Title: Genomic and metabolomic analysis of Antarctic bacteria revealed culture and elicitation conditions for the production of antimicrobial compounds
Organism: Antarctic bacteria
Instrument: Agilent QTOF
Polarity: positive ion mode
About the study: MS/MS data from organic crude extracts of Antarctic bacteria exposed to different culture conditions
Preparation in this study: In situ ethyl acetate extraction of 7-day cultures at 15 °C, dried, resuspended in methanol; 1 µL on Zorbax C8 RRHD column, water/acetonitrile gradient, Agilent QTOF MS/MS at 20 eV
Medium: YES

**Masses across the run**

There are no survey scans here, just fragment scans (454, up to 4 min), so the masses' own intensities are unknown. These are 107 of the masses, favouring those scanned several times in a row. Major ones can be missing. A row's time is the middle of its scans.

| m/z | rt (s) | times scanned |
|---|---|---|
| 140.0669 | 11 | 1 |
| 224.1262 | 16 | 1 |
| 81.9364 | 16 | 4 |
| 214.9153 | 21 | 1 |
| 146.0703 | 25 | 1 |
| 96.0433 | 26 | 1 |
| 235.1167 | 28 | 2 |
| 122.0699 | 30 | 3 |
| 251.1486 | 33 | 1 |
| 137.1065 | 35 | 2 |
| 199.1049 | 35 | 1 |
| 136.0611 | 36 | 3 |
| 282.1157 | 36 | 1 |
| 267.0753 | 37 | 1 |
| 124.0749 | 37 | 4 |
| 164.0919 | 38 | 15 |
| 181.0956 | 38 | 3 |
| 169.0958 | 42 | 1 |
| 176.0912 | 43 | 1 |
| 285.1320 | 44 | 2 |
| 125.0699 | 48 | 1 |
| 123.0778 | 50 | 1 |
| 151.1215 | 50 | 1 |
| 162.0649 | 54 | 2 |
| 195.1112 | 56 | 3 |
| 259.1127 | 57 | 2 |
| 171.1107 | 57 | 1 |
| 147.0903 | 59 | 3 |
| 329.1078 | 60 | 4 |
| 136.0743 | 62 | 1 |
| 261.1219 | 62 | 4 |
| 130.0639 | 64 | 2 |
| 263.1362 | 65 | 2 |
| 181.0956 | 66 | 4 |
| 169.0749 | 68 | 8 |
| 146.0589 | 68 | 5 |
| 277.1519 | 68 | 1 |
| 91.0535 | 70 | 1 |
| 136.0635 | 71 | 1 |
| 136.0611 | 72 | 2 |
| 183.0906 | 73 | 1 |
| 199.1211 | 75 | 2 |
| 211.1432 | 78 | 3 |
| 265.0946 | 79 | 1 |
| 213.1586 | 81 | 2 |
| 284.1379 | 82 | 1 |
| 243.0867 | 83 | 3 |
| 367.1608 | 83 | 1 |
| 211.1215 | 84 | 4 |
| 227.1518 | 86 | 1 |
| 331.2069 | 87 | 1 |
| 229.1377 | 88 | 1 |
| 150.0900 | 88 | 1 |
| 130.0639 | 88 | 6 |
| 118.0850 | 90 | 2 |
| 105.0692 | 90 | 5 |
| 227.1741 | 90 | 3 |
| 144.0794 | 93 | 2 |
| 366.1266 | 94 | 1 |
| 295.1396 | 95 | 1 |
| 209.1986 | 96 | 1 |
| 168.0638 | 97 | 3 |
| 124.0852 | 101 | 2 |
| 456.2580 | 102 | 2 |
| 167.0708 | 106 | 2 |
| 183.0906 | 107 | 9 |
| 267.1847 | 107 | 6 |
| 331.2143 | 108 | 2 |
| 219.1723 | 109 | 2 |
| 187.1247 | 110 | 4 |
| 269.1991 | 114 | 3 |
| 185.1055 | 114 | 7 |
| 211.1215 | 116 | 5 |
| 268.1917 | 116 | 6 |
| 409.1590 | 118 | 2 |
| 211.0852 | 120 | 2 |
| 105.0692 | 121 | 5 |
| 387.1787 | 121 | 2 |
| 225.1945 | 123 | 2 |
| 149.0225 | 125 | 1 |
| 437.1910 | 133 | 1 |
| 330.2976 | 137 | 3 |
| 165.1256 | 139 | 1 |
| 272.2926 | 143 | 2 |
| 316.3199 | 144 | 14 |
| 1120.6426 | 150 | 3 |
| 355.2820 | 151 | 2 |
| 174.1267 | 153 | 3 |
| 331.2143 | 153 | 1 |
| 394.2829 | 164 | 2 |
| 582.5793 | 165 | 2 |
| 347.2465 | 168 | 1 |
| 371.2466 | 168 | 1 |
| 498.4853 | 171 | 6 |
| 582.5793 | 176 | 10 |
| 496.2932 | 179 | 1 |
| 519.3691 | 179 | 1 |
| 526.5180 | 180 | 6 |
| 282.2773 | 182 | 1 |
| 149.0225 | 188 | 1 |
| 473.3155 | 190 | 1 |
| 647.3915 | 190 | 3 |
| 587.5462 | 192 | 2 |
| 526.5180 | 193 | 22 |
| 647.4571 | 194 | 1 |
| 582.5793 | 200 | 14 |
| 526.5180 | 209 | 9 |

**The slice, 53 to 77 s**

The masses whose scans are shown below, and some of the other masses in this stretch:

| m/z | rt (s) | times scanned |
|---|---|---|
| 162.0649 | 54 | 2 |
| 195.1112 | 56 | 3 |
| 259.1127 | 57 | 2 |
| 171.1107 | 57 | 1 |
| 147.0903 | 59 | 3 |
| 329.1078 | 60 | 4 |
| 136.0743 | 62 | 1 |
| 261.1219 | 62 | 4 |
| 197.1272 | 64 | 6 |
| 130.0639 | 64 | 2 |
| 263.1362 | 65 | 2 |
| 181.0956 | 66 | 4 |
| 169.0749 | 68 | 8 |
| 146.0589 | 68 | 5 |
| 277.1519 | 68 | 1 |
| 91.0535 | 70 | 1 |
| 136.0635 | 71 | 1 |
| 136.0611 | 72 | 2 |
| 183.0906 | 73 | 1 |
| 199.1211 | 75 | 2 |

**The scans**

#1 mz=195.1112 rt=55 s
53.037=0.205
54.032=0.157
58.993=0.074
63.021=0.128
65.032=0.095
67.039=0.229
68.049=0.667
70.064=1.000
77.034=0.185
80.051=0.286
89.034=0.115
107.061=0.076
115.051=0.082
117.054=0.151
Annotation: [M+H]+ of C10H14N2O2; a weak lead is O=C1C2CCCN2C(=O)C2CCCN12 or something close to it.
Fragment ions:
53.037 C4H5+ (loss of C6H10N2O2)
68.049 C4H6N+ (loss of C6H9NO2)
70.064 C4H8N+ (loss of C6H7NO2)
80.051 C5H6N+ (loss of C5H9NO2)
89.034 C2H5N2O2+ (loss of C8H10)
107.061 C6H7N2+ (loss of C4H8O2)
115.051 C4H7N2O2+ (loss of C6H8)

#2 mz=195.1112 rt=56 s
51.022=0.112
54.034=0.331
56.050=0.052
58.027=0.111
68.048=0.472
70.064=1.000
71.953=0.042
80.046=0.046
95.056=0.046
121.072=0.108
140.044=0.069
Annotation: [M+H]+ of C10H14N2O2; a weak lead is O=C1C2CCCN2C(=O)C2CCCN12 or something close to it.
Fragment ions:
51.022 C4H3+ (loss of C6H12N2O2)
54.034 C3H4N+ (loss of C7H11NO2)
56.050 C3H6N+ (loss of C7H9NO2)
58.027 C2H4NO+ (loss of C8H11NO)
68.048 C4H6N+ (loss of C6H9NO2)
70.064 C4H8N+ (loss of C6H7NO2)

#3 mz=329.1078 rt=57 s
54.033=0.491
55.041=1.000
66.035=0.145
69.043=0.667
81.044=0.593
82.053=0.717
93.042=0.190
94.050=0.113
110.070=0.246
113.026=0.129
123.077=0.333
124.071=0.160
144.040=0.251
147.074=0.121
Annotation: Small ions: 147.074 C5H11N2O3+, 69.043 C3H5N2+, 66.035 C4H4N+, 54.033 C3H4N+. Ranked ion formulas (unconfirmed): C12H17N4O7+, score 0.24. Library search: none.

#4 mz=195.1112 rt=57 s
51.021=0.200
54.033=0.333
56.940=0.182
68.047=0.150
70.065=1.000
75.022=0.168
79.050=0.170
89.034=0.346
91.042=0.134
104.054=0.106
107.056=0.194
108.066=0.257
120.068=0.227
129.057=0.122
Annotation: Ion formula C10H15N2O2+; adduct and structure open. A better scan would help confirm this.
Chance of each structure for C10H14N2O2 [M+H]+:
O=C1C2CCCN2C(=O)C2CCCN12: 0.21
none of these: 0.79
Fragment ions:
51.021 C4H3+ (loss of C6H12N2O2)
54.033 C3H4N+ (loss of C7H11NO2)
70.065 C4H8N+ (loss of C6H7NO2)
89.034 C2H5N2O2+ (loss of C8H10)

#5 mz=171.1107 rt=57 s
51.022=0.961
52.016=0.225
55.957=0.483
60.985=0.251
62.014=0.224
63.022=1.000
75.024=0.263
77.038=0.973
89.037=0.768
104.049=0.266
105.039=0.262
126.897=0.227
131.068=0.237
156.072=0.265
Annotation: Ion C8H15N2O2+, likely [M+H]+ of C8H14N2O2; structure open. A better scan would help confirm this.
Fragment ions:
51.022 C4H3+ (loss of C4H12N2O2)
63.022 C5H3+
77.038 C6H5+
104.049 C7H6N+

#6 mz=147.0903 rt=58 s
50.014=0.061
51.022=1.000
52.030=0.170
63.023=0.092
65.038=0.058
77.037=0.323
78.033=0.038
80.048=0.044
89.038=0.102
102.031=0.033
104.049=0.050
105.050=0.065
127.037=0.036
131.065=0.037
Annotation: [M+H]+ of C9H10N2; best candidate, uncertain: Dimethylbenzimidazole, Cc1cc2nc[nH]c2cc1C.
Chance of each structure for C9H10N2 [M+H]+:
Dimethylbenzimidazole, Cc1cc2nc[nH]c2cc1C: 0.51
1,3-Dimethylpyrrolo[1,2-a]pyrazine, Cc1cn2cccc2c(C)n1: 0.06
3,4-Dimethylpyrrolo[1,2-a]pyrazine, Cc1ncc2cccn2c1C: 0.05
none of these: 0.38
Fragment ions:
51.022 C4H3+ (loss of C5H8N2)
63.023 C5H3+ (loss of C4H8N2)
65.038 C5H5+ (loss of C4H6N2)
77.037 C6H5+ (loss of C3H6N2)
80.048 C5H6N+ (loss of C4H5N)
89.038 C7H5+ (loss of C2H6N2)
104.049 C7H6N+ (loss of C2H5N)

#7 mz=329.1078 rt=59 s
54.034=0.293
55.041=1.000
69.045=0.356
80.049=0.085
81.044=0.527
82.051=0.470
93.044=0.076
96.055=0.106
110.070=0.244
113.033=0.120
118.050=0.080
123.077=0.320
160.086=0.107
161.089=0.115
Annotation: Small ions: 113.033 C4H5N2O2+, 80.049 C5H6N+, 69.045 C3H5N2+, 54.034 C3H4N+. Ranked ion formulas (unconfirmed): C12H17N4O7+, score 0.24. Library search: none.

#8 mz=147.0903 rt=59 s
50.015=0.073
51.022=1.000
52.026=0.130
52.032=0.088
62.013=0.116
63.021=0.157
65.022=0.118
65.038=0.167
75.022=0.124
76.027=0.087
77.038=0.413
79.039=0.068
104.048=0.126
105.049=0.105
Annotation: [M+H]+ of C9H10N2; best candidate, uncertain: Dimethylbenzimidazole, Cc1cc2nc[nH]c2cc1C.
Chance of each structure for C9H10N2 [M+H]+:
Dimethylbenzimidazole, Cc1cc2nc[nH]c2cc1C: 0.51
1,3-Dimethylpyrrolo[1,2-a]pyrazine, Cc1cn2cccc2c(C)n1: 0.06
3,4-Dimethylpyrrolo[1,2-a]pyrazine, Cc1ncc2cccn2c1C: 0.05
none of these: 0.38
Fragment ions:
51.022 C4H3+ (loss of C5H8N2)
63.021 C5H3+ (loss of C4H8N2)
65.038 C5H5+ (loss of C4H6N2)
77.038 C6H5+ (loss of C3H6N2)
104.048 C7H6N+ (loss of C2H5N)

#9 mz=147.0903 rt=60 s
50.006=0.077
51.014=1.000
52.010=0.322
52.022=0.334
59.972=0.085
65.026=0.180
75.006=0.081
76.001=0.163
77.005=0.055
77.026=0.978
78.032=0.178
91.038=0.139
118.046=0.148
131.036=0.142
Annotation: Ion formula C9H11N2+; adduct and structure open. A better scan would help confirm this. Much of the strong signal is not assigned to this ion.

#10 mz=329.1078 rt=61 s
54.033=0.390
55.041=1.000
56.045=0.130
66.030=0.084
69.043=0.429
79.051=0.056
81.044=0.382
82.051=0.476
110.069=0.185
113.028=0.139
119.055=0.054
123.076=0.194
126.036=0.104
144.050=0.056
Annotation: Small ions: 69.043 C3H5N2+, 54.033 C3H4N+. No confident formula. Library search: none.

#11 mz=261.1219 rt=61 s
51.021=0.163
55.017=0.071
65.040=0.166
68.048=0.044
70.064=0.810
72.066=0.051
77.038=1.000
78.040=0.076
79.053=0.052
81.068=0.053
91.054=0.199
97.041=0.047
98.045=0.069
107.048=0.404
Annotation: [M+H]+ of C14H16N2O3: cyclo(tyrosyl-prolyl), O=C1NC(Cc2ccc(O)cc2)C(=O)N2CCCC12, or an isomer much like it. Likely class: Carboxylic acids and derivatives.
Fragment ions:
55.017 C3H3O+
65.040 C5H5+ (loss of C9H12N2O3)
68.048 C4H6N+ (loss of C10H11NO3)
70.064 C4H8N+ (loss of C10H9NO3)
77.038 C6H5+ (loss of C8H12N2O3)
79.053 C6H7+ (loss of C8H10N2O3)
91.054 C7H7+ (loss of C7H10N2O3)
107.048 C7H7O+ (loss of C7H10N2O2)

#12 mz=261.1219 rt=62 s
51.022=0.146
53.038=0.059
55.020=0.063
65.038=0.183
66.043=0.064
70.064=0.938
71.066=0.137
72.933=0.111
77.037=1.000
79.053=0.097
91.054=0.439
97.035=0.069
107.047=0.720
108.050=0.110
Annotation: [M+H]+ of C14H16N2O3: cyclo(tyrosyl-prolyl), O=C1NC(Cc2ccc(O)cc2)C(=O)N2CCCC12, or an isomer much like it. Likely class: Carboxylic acids and derivatives.
Fragment ions:
51.022 C4H3+
53.038 C4H5+
65.038 C5H5+ (loss of C9H12N2O3)
70.064 C4H8N+ (loss of C10H9NO3)
77.037 C6H5+ (loss of C8H12N2O3)
79.053 C6H7+ (loss of C8H10N2O3)
91.054 C7H7+ (loss of C7H10N2O3)
107.047 C7H7O+ (loss of C7H10N2O2)

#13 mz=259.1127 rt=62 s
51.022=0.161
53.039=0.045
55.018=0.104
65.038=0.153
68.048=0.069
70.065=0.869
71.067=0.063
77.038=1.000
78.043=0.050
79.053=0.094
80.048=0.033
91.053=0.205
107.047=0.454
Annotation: Small ions: 70.065 C4H8N+, 55.018 C3H3O+. Often a marker: 70.065 (proline immonium); isomers are possible. Ranked ion formulas (unconfirmed): C7H19N2O8+, score 0.27. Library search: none.

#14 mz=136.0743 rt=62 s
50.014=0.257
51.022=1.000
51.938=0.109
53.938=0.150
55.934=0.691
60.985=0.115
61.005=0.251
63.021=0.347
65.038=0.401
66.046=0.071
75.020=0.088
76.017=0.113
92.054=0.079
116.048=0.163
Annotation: Tentative composition C8H10NO+.
Fragment ions:
51.022 C4H3+ (loss of C4H7NO)
63.021 C5H3+ (loss of C3H7NO)
65.038 C5H5+ (loss of C3H5NO)

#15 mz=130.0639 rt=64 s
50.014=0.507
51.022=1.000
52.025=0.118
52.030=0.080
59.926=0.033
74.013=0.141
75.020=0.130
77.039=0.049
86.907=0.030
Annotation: [M+H]+, C9H7N, c1cccc2cccnc12, Quinoline [level 2]. Compound class: Organoheterocyclic compounds > Quinolines and derivatives.
Fragment ions:
51.022 C4H3+ (loss of C5H5N)
77.039 C6H5+ phenyl

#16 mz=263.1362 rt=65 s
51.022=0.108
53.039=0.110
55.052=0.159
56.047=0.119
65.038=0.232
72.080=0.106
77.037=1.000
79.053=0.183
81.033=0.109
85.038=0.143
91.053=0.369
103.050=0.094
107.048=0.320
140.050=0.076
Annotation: Ion C14H19N2O3+, likely [M+H]+ of C14H18N2O3; structure open.
Fragment ions:
51.022 C4H3+
53.039 C4H5+
55.052 C4H7+
65.038 C5H5+ (loss of C9H14N2O3)
72.080 C4H10N+ (loss of C10H9NO3)
77.037 C6H5+ (loss of C8H14N2O3)
79.053 C6H7+ (loss of C8H12N2O3)
81.033 C5H5O+ (loss of C9H14N2O2)
85.038 C3H5N2O+ (loss of C11H14O2)
91.053 C7H7+ (loss of C7H12N2O3)
103.050 C3H7N2O2+ (loss of C11H12O)
107.048 C7H7O+ (loss of C7H12N2O2)
140.050 C10H6N+

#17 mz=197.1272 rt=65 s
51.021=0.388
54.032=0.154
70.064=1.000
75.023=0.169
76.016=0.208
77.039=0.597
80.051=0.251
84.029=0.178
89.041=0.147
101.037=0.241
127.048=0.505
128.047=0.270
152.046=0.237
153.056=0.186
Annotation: Ion C10H17N2O2+, likely [M+H]+ of C10H16N2O2; structure open. A better scan would help confirm this.
Fragment ions:
54.032 C3H4N+ (loss of C7H13NO2)
70.064 C4H8N+ (loss of C6H9NO2)
77.039 C6H5+ (loss of C4H12N2O2)
101.037 C8H5+
127.048 C5H7N2O2+ (loss of C5H10)

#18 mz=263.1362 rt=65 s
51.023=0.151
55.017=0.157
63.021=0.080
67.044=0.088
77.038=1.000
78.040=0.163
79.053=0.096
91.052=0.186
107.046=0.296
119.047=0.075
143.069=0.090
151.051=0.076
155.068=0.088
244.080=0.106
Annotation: Ion C14H19N2O3+, likely [M+H]+ of C14H18N2O3; structure open. A better scan would help confirm this.
Chance of each structure for C14H18N2O3 [M+H]+:
Cc1cc2ncn(C3CC(O)C(CO)O3)c2cc1C: 0.42
Cc1cc2ncn(C3OC(CO)CC3O)c2cc1C: 0.05
none of these: 0.53
Fragment ions:
51.023 C4H3+
55.017 C3H3O+
63.021 C5H3+
77.038 C6H5+ (loss of C8H14N2O3)
79.053 C6H7+ (loss of C8H12N2O3)
107.046 C2H7N2O3+ (loss of C12H12)
143.069 C7H11O3+ (loss of C7H8N2)

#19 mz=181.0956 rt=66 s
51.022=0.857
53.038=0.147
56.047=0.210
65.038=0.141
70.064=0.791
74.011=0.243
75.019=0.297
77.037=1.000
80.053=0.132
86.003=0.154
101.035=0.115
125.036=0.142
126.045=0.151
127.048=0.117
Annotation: Ion formula C9H13N2O2+; adduct and structure open.
Fragment ions:
51.022 C4H3+ (loss of C5H10N2O2)
53.038 C4H5+ (loss of C5H8N2O2)
65.038 C5H5+ (loss of C4H8N2O2)
70.064 C4H8N+ (loss of C5H5NO2)
77.037 C6H5+ (loss of C3H8N2O2)
101.035 C3H5N2O2+ (loss of C6H8)

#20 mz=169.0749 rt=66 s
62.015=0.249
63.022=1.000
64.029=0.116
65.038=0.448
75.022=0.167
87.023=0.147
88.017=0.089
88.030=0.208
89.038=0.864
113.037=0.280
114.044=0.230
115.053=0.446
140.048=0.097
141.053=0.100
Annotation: [M+H]+ of C11H8N2; best candidate, uncertain: Norharman, c1ccc2c(c1)[nH]c1cnccc12.
Chance of each structure for C11H8N2 [M+H]+:
Norharman, c1ccc2c(c1)[nH]c1cnccc12: 0.53
C1=Cc2c[nH]c3cccc(c23)C=N1: 0.04
none of these: 0.43
Fragment ions:
63.022 C5H3+ (loss of C6H6N2)
65.038 C5H5+ (loss of C6H4N2)
89.038 C7H5+ (loss of C4H4N2)
113.037 C9H5+ (loss of C2H4N2)
115.053 C9H7+ (loss of C2H2N2)
140.048 C10H6N+ (loss of CH3N)

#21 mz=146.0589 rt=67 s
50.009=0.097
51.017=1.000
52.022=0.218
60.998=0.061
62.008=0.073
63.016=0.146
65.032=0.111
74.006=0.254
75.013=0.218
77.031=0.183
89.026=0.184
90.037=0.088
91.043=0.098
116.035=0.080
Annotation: Ion formula C9H8NO+; adduct and structure open. Much of the strong signal is not assigned to this ion.

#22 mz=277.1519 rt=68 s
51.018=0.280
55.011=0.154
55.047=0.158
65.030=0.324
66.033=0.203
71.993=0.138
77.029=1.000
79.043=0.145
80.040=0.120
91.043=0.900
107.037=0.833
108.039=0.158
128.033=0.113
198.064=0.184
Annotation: Ion formula C15H21N2O3+; adduct and structure open. A better scan would help confirm this. Much of the strong signal is not assigned to this ion.

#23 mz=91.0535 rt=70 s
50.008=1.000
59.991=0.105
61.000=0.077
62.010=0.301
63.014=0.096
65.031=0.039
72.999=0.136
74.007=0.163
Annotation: Ion formula C7H7+; adduct and structure open. A better scan would help confirm this. Much of the strong signal is not assigned to this ion.

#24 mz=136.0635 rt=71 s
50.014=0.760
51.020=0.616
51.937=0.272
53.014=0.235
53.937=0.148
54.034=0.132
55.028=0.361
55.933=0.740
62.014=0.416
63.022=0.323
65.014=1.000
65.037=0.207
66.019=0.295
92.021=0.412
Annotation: Small ions: 53.014 C2HN2+. No confident formula. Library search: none.

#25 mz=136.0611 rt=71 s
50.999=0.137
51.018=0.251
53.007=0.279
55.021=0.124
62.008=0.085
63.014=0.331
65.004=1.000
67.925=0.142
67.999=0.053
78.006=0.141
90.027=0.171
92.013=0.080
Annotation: Tentative composition C5H6N5+. A better scan would help confirm this. Much of the strong signal is not assigned to this ion.

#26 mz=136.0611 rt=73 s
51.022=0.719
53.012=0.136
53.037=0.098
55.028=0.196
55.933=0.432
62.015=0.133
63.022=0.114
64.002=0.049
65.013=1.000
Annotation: Ion formula C5H6N5+; adduct and structure open.
Fragment ions:
53.012 C2HN2+ (loss of C3H5N3)
55.028 C2H3N2+ (loss of C3H3N3)
65.013 C3HN2+ (loss of C2H5N3)

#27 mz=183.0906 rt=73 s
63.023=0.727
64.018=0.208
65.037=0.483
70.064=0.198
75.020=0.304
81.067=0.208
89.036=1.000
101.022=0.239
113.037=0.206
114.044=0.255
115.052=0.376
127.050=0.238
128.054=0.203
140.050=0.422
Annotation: Ion formula C12H11N2+; adduct and structure open. A better scan would help confirm this. Much of the strong signal is not assigned to this ion.

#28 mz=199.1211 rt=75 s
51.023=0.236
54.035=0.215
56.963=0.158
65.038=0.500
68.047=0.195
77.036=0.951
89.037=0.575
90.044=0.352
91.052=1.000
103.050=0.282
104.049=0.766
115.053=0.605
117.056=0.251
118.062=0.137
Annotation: Ion C13H15N2+, likely [M+H]+ of C13H14N2; structure open.
Fragment ions:
51.023 C4H3+ (loss of C9H12N2)
54.035 C3H4N+ (loss of C10H11N)
65.038 C5H5+ (loss of C8H10N2)
89.037 C7H5+ (loss of C6H10N2)
91.052 C7H7+ (loss of C6H8N2)
104.049 C7H6N+ (loss of C6H9N)
115.053 C9H7+ (loss of C4H8N2)

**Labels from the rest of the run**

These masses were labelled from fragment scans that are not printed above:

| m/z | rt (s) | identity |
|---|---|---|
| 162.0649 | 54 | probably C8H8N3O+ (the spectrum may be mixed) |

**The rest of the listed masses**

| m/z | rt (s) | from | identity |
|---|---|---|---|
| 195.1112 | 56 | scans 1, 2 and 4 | tentatively O=C1C2CCCN2C(=O)C2CCCN12 or an isomer, C10H14N2O2 [M+H]+ |
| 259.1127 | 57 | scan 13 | no label |
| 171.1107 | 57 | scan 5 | probably C8H14N2O2 [M+H]+ |
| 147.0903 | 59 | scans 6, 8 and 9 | tentatively Dimethylbenzimidazole, C9H10N2 [M+H]+ |
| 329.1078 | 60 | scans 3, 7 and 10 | no label |
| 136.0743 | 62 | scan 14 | tentatively C8H10NO+ |
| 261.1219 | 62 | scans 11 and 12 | cyclo(tyrosyl-prolyl) or an isomer, C14H16N2O3 [M+H]+ |
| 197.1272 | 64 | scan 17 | probably C10H16N2O2 [M+H]+ |
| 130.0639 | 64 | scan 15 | putatively Quinoline, C9H7N [M+H]+ |
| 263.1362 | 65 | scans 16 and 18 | probably C14H18N2O3 [M+H]+ |
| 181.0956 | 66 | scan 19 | C9H13N2O2+ |
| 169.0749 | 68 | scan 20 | tentatively Norharman, C11H8N2 [M+H]+ |
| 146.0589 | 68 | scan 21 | probably C9H8NO+ (the spectrum may be mixed) |
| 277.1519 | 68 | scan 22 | probably C15H21N2O3+ (the spectrum may be mixed) |
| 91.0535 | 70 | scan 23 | probably C7H7+ (the spectrum may be mixed) |
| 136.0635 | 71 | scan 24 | no label |
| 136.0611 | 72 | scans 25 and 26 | tentatively C5H6N5+ (the spectrum may be mixed) |
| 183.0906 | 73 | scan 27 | probably C12H11N2+ (the spectrum may be mixed) |
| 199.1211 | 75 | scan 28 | probably C13H14N2 [M+H]+ |